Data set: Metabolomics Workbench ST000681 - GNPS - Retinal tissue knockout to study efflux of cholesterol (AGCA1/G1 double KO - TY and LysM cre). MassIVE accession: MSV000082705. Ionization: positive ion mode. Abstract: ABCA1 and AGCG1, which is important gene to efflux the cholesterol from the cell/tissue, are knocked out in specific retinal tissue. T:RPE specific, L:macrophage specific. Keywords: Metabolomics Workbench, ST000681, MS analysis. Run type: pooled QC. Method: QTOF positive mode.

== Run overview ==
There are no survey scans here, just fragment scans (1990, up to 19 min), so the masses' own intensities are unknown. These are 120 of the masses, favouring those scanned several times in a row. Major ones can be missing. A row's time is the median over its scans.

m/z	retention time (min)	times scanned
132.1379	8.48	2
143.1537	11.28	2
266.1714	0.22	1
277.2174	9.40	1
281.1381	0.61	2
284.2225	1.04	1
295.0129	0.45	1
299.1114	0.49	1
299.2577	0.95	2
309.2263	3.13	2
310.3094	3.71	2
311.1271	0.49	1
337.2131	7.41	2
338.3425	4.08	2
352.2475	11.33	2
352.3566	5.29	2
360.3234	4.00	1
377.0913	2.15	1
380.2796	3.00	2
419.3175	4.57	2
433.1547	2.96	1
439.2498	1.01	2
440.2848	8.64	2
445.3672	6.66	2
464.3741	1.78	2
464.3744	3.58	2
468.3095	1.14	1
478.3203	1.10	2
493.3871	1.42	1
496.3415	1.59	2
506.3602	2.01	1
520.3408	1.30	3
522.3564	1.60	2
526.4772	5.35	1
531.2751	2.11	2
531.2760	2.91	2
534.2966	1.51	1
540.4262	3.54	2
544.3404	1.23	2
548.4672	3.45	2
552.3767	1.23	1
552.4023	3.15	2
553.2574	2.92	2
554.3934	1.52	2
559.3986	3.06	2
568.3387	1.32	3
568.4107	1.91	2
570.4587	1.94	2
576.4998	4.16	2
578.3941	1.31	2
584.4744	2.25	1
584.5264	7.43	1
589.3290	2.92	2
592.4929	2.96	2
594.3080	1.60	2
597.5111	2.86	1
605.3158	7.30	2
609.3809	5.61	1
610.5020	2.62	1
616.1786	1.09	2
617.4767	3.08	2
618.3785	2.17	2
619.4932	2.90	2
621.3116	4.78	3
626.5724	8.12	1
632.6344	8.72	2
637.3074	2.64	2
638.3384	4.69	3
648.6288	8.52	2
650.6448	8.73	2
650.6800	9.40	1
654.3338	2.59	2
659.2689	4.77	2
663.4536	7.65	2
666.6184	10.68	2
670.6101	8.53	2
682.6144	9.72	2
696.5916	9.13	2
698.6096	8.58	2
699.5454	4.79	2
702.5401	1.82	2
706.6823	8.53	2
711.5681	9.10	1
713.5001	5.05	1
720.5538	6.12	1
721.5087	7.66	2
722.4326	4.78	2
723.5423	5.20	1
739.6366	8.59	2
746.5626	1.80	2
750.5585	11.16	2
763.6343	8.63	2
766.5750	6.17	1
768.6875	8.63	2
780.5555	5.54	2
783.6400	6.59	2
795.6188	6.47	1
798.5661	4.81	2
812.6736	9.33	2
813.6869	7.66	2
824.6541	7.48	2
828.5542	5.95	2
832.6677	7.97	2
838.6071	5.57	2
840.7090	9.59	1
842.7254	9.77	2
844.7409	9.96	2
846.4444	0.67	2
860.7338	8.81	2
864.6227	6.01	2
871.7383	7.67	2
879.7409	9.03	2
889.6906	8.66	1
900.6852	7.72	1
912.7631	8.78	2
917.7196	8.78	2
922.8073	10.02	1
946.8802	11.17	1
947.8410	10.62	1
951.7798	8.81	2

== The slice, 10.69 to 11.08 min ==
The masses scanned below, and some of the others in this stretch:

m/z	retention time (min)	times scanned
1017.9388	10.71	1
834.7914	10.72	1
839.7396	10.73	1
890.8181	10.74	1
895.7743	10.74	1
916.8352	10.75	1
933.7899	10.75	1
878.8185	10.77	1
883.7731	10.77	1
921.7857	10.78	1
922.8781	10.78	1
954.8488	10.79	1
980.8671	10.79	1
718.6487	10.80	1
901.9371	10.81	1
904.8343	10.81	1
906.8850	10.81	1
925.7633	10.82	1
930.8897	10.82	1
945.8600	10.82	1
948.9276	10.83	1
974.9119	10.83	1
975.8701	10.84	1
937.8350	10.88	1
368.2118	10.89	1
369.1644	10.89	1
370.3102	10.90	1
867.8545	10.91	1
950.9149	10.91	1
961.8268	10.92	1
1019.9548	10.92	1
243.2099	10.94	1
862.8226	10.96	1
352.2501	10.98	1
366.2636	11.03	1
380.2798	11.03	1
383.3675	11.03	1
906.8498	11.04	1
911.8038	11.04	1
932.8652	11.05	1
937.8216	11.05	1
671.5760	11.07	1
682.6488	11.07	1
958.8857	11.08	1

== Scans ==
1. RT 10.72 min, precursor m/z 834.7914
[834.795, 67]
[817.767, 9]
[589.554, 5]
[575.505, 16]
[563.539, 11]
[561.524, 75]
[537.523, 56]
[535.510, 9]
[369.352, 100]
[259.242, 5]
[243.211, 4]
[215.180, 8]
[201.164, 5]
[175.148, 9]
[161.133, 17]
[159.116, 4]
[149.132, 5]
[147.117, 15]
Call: C53H104NO5+; most likely C53H100O5 as [M+NH4]+. No structure assigned. (p = 0.89) Likely class: Glycerolipids.

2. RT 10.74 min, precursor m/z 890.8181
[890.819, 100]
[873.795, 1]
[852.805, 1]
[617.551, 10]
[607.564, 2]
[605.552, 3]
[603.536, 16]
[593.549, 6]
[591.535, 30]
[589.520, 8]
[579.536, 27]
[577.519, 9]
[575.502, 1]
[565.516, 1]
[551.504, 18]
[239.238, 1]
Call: [M+NH4]+ of TG 53:2, C56H104O6 (rule-based lipid annotation). Sum composition; the individual chains are not resolved.

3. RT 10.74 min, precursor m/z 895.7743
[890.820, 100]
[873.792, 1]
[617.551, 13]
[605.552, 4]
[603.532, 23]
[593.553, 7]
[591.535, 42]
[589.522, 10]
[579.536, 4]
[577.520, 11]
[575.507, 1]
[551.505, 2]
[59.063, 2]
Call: Comes out with scan 2, and together they fit one molecule, C56H104O6, as [M+NH4]+ there and [M+Na]+ here. So this ion is probably C56H104NaO6+.

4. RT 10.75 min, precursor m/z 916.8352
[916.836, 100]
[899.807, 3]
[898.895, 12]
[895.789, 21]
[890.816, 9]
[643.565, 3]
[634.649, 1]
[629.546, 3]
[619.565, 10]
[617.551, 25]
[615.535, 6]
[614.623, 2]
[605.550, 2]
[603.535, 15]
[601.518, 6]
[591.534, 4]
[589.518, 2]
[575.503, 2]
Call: Ion formula C58H110NO6+; adduct and structure open. (p = 1.00) Likely class: Glycerolipids.

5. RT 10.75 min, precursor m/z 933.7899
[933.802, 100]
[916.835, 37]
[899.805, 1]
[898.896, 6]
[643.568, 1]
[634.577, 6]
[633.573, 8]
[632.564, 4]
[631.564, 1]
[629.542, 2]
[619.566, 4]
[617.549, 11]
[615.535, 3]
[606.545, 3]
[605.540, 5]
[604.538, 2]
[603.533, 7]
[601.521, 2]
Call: Tentative composition C61H105O6+.

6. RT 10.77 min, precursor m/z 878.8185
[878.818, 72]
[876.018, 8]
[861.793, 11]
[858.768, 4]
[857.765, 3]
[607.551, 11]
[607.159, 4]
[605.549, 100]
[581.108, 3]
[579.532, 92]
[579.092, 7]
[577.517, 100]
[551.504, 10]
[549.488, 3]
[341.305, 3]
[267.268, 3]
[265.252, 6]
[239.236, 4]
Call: Lipid: TG 52:1 (C55H104O6, [M+NH4]+).

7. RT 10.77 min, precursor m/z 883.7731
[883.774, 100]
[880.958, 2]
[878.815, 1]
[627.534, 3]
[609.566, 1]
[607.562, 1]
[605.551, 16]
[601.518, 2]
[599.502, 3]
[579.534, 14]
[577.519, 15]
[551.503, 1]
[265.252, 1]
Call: Elutes with scan 6, and together they fit one molecule, C55H104O6, as [M+NH4]+ there and [M+Na]+ here. The ion is then C55H104NaO6+.

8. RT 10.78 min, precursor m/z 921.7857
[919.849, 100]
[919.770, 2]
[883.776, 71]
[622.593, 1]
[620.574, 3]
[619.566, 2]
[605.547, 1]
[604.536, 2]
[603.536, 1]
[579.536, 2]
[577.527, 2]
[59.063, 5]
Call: Tentative composition C58H106NaO6+. A better scan would help confirm this.

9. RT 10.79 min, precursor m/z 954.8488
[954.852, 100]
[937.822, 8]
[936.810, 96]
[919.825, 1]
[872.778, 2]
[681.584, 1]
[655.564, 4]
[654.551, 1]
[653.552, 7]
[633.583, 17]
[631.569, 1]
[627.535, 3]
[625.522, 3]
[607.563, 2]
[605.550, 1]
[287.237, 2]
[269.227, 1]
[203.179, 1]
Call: C61H112NO6+; most likely C61H108O6 as [M+NH4]+. No structure assigned. (p = 1.00) Likely class: Glycerolipids.

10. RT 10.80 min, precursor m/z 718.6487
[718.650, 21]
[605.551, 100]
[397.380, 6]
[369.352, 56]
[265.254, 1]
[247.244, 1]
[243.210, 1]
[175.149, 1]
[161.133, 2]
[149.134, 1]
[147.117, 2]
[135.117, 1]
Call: Ion formula C49H84NO2+; adduct and structure open. (p = 0.94) Likely class: Steroids and steroid derivatives.

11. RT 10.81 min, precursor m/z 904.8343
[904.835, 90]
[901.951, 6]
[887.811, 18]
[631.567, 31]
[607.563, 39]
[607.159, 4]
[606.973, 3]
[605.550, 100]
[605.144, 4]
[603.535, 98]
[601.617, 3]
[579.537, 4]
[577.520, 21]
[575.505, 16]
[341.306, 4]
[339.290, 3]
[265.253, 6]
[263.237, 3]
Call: triacylglycerol; TG 54:2; C57H106O6; [M+NH4]+.

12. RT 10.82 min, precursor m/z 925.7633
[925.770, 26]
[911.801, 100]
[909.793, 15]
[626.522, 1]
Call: Elutes with scan 11, and together they fit one molecule, C57H106O6, as [M+NH4]+ there and [M+K]+ here. That would make the ion C57H106KO6+.

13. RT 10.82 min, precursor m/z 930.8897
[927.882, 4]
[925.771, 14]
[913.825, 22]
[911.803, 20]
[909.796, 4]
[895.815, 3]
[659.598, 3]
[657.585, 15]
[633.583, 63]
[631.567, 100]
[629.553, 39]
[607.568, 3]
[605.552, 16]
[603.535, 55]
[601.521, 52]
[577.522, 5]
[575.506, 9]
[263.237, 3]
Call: Tentative composition C60H116NO5+. Another ion of the same compound would help confirm this. (p = 0.51)

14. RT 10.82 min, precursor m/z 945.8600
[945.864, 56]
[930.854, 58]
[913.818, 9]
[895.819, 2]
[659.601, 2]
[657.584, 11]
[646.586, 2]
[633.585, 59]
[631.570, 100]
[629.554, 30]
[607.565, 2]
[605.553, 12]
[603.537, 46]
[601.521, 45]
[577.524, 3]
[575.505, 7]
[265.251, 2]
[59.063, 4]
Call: Ion formula C59H113N2O6+; adduct and structure open. Another ion of the same compound would help confirm this. (p = 0.98)

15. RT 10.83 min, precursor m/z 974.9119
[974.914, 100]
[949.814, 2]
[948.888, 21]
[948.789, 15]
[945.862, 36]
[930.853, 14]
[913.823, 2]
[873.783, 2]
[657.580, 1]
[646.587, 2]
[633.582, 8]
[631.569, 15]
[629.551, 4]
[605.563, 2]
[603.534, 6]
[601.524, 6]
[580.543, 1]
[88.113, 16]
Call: Tentative composition C62H120NO6+.

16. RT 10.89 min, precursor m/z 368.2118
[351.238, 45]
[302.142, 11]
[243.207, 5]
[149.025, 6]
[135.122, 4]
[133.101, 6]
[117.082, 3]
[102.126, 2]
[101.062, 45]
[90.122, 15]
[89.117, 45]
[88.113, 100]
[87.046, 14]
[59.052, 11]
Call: Low-mass fragments fit 133.101 C10H13+, 88.113 C5H14N+. No formula scored well. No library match.

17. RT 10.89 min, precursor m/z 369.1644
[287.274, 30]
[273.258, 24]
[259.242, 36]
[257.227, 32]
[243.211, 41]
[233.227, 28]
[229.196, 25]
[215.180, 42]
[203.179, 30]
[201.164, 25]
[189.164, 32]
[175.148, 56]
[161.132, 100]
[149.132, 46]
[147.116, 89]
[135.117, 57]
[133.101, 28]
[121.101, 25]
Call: Low-mass fragments fit 161.132 C12H17+, 149.132 C11H17+, 147.116 C11H15+, 135.117 C10H15+, 133.101 C10H13+. No formula scored well. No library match.

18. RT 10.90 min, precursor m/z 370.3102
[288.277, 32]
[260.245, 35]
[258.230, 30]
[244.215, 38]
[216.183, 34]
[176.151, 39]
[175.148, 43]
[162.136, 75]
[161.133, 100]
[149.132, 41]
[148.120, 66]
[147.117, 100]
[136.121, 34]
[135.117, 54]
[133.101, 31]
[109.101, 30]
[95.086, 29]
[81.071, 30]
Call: Low-mass fragments fit 161.133 C12H17+, 149.132 C11H17+, 147.117 C11H15+, 135.117 C10H15+, 133.101 C10H13+. No formula scored well. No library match.

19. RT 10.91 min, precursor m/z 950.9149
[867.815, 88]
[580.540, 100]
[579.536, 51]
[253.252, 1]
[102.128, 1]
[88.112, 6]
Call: Tentative composition C60H120NO6+.

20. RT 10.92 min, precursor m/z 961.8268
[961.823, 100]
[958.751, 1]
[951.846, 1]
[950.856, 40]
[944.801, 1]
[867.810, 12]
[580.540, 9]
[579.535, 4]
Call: Tentative composition C61H110NaO6+. A better scan would help confirm this.

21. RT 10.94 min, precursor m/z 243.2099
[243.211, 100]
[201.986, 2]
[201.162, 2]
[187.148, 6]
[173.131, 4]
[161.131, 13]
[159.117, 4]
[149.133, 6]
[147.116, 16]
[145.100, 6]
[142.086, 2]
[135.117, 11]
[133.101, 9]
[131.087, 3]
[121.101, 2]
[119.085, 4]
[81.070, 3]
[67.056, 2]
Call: Ion formula C18H27+; adduct and structure open. (p = 1.00)

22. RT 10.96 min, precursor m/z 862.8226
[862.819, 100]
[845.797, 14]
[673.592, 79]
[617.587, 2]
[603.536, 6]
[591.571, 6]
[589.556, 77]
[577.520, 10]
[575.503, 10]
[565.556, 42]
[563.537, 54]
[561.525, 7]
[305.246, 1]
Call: Ion formula C55H108NO5+; adduct and structure open. (p = 1.00) Likely class: Glycerolipids.

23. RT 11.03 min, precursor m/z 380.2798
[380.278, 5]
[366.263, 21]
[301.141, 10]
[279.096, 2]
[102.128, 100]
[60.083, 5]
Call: Low-mass fragments fit 102.128 C6H16N+. Candidate ion formulas, none certain: C22H38NO4+, score 0.45. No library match.

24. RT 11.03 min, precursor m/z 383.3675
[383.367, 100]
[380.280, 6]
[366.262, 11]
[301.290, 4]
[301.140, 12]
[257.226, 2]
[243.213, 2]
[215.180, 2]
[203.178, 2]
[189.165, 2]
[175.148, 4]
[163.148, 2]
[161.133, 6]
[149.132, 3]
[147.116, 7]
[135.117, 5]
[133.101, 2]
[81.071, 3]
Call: Ion formula C28H47+; adduct and structure open. (p = 0.91). Likely class: Steroids and steroid derivatives.
Candidates, with the chance of each: Campesterol, CC(C)C(C)CCC(C)C1CCC2C3CC=C4CC(O)CCC4(C)C3CCC12C as [M+H-H2O]+ (0.13); C=C1CCC2(C)C(=CCC3C2CCC2(C)C(C(C)CCCC(C)C)CCC32)C1 as [M+H]+ (0.07); 6alpha-hydroxycampestanol, CC(C)C(C)CCC(C)C1CCC2C3CC(O)C4CC(O)CCC4(C)C3CCC12C as [M+H-2H2O]+ (0.04); none of these (0.76)

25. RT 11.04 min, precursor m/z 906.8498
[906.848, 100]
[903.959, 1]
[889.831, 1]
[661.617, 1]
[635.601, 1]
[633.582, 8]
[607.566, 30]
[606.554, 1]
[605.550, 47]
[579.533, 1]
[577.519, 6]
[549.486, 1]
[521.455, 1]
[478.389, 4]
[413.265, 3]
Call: triacylglycerol; TG 54:1; C57H108O6; [M+NH4]+. Only the total of carbons and double bonds is known.

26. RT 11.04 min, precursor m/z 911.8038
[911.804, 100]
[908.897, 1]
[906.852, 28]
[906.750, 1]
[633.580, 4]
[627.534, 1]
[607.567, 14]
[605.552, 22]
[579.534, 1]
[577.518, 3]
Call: Appears at about the same time as scan 25, and together they fit one molecule, C57H108O6, as [M+NH4]+ there and [M+Na]+ here. The ion is then C57H108NaO6+.

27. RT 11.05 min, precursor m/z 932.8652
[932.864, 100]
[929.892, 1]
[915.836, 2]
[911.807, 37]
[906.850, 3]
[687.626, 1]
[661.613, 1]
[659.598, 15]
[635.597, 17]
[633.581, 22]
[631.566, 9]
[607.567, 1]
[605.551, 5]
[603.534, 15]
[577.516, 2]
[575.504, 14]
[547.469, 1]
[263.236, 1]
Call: [M+NH4]+ of TG 56:2, C59H110O6 (rule-based lipid annotation). Only the total of carbons and double bonds is known.

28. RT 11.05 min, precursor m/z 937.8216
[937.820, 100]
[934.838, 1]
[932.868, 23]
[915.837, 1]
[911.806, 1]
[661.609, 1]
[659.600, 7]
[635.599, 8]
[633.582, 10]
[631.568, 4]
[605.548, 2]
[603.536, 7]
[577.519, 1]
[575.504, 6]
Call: Appears at about the same time as scan 27, and the two masses fit one molecule, C59H110O6, as [M+NH4]+ there and [M+Na]+ here. The ion is then C59H110NaO6+.

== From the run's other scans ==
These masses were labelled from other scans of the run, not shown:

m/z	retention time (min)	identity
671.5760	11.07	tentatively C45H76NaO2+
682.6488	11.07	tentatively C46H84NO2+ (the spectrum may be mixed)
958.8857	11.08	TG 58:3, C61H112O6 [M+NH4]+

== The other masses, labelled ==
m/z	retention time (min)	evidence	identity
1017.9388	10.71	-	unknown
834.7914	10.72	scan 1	probably C53H100O5 [M+NH4]+
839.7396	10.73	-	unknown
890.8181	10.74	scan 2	TG 53:2, C56H104O6 [M+NH4]+
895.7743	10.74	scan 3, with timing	probably [M+Na]+ of the molecule that gives 890.8181 (TG 53:2)
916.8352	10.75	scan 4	C58H110NO6+
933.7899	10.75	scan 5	tentatively C61H105O6+
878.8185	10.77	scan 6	TG 52:1, C55H104O6 [M+NH4]+
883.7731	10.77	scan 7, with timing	probably [M+Na]+ of the molecule that gives 878.8185 (TG 52:1)
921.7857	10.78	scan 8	tentatively C58H106NaO6+
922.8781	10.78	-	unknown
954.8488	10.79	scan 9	probably C61H108O6 [M+NH4]+
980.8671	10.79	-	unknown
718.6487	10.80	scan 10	C49H84NO2+
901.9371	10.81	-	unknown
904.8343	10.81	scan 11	TG 54:2, C57H106O6 [M+NH4]+
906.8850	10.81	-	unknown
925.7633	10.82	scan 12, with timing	probably [M+K]+ of the molecule that gives 904.8343 (TG 54:2)
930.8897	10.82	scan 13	tentatively C60H116NO5+
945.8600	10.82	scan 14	probably C59H113N2O6+
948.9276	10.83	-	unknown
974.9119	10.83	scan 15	tentatively C62H120NO6+
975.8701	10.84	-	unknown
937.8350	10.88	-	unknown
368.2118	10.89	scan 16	unknown
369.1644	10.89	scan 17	unknown
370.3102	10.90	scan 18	unknown
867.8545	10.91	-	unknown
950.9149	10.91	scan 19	tentatively C60H120NO6+
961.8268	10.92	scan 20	tentatively C61H110NaO6+
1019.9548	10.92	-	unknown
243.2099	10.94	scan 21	C18H27+
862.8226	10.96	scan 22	C55H108NO5+
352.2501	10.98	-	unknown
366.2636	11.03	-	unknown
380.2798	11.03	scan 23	unknown
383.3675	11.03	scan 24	C28H47+
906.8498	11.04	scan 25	TG 54:1, C57H108O6 [M+NH4]+
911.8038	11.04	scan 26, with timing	probably [M+Na]+ of the molecule that gives 906.8498 (TG 54:1)
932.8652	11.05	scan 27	TG 56:2, C59H110O6 [M+NH4]+
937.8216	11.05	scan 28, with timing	probably [M+Na]+ of the molecule that gives 932.8652 (TG 56:2)

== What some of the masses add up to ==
- At 10.74 min, 2 masses probably come from one molecule, TG 53:2 (C56H104O6): 890.8181 [M+NH4]+ and 895.7743 [M+Na]+.
- At 10.77 min, 2 masses probably come from one molecule, TG 52:1 (C55H104O6): 878.8185 [M+NH4]+ and 883.7731 [M+Na]+.
- At 10.81 min, 2 masses probably come from one molecule, TG 54:2 (C57H106O6): 904.8343 [M+NH4]+ and 925.7633 [M+K]+.
- At 11.04 min, 2 masses probably come from one molecule, TG 54:1 (C57H108O6): 906.8498 [M+NH4]+ and 911.8038 [M+Na]+.
- At 11.05 min, 2 masses probably come from one molecule, TG 56:2 (C59H110O6): 932.8652 [M+NH4]+ and 937.8216 [M+Na]+.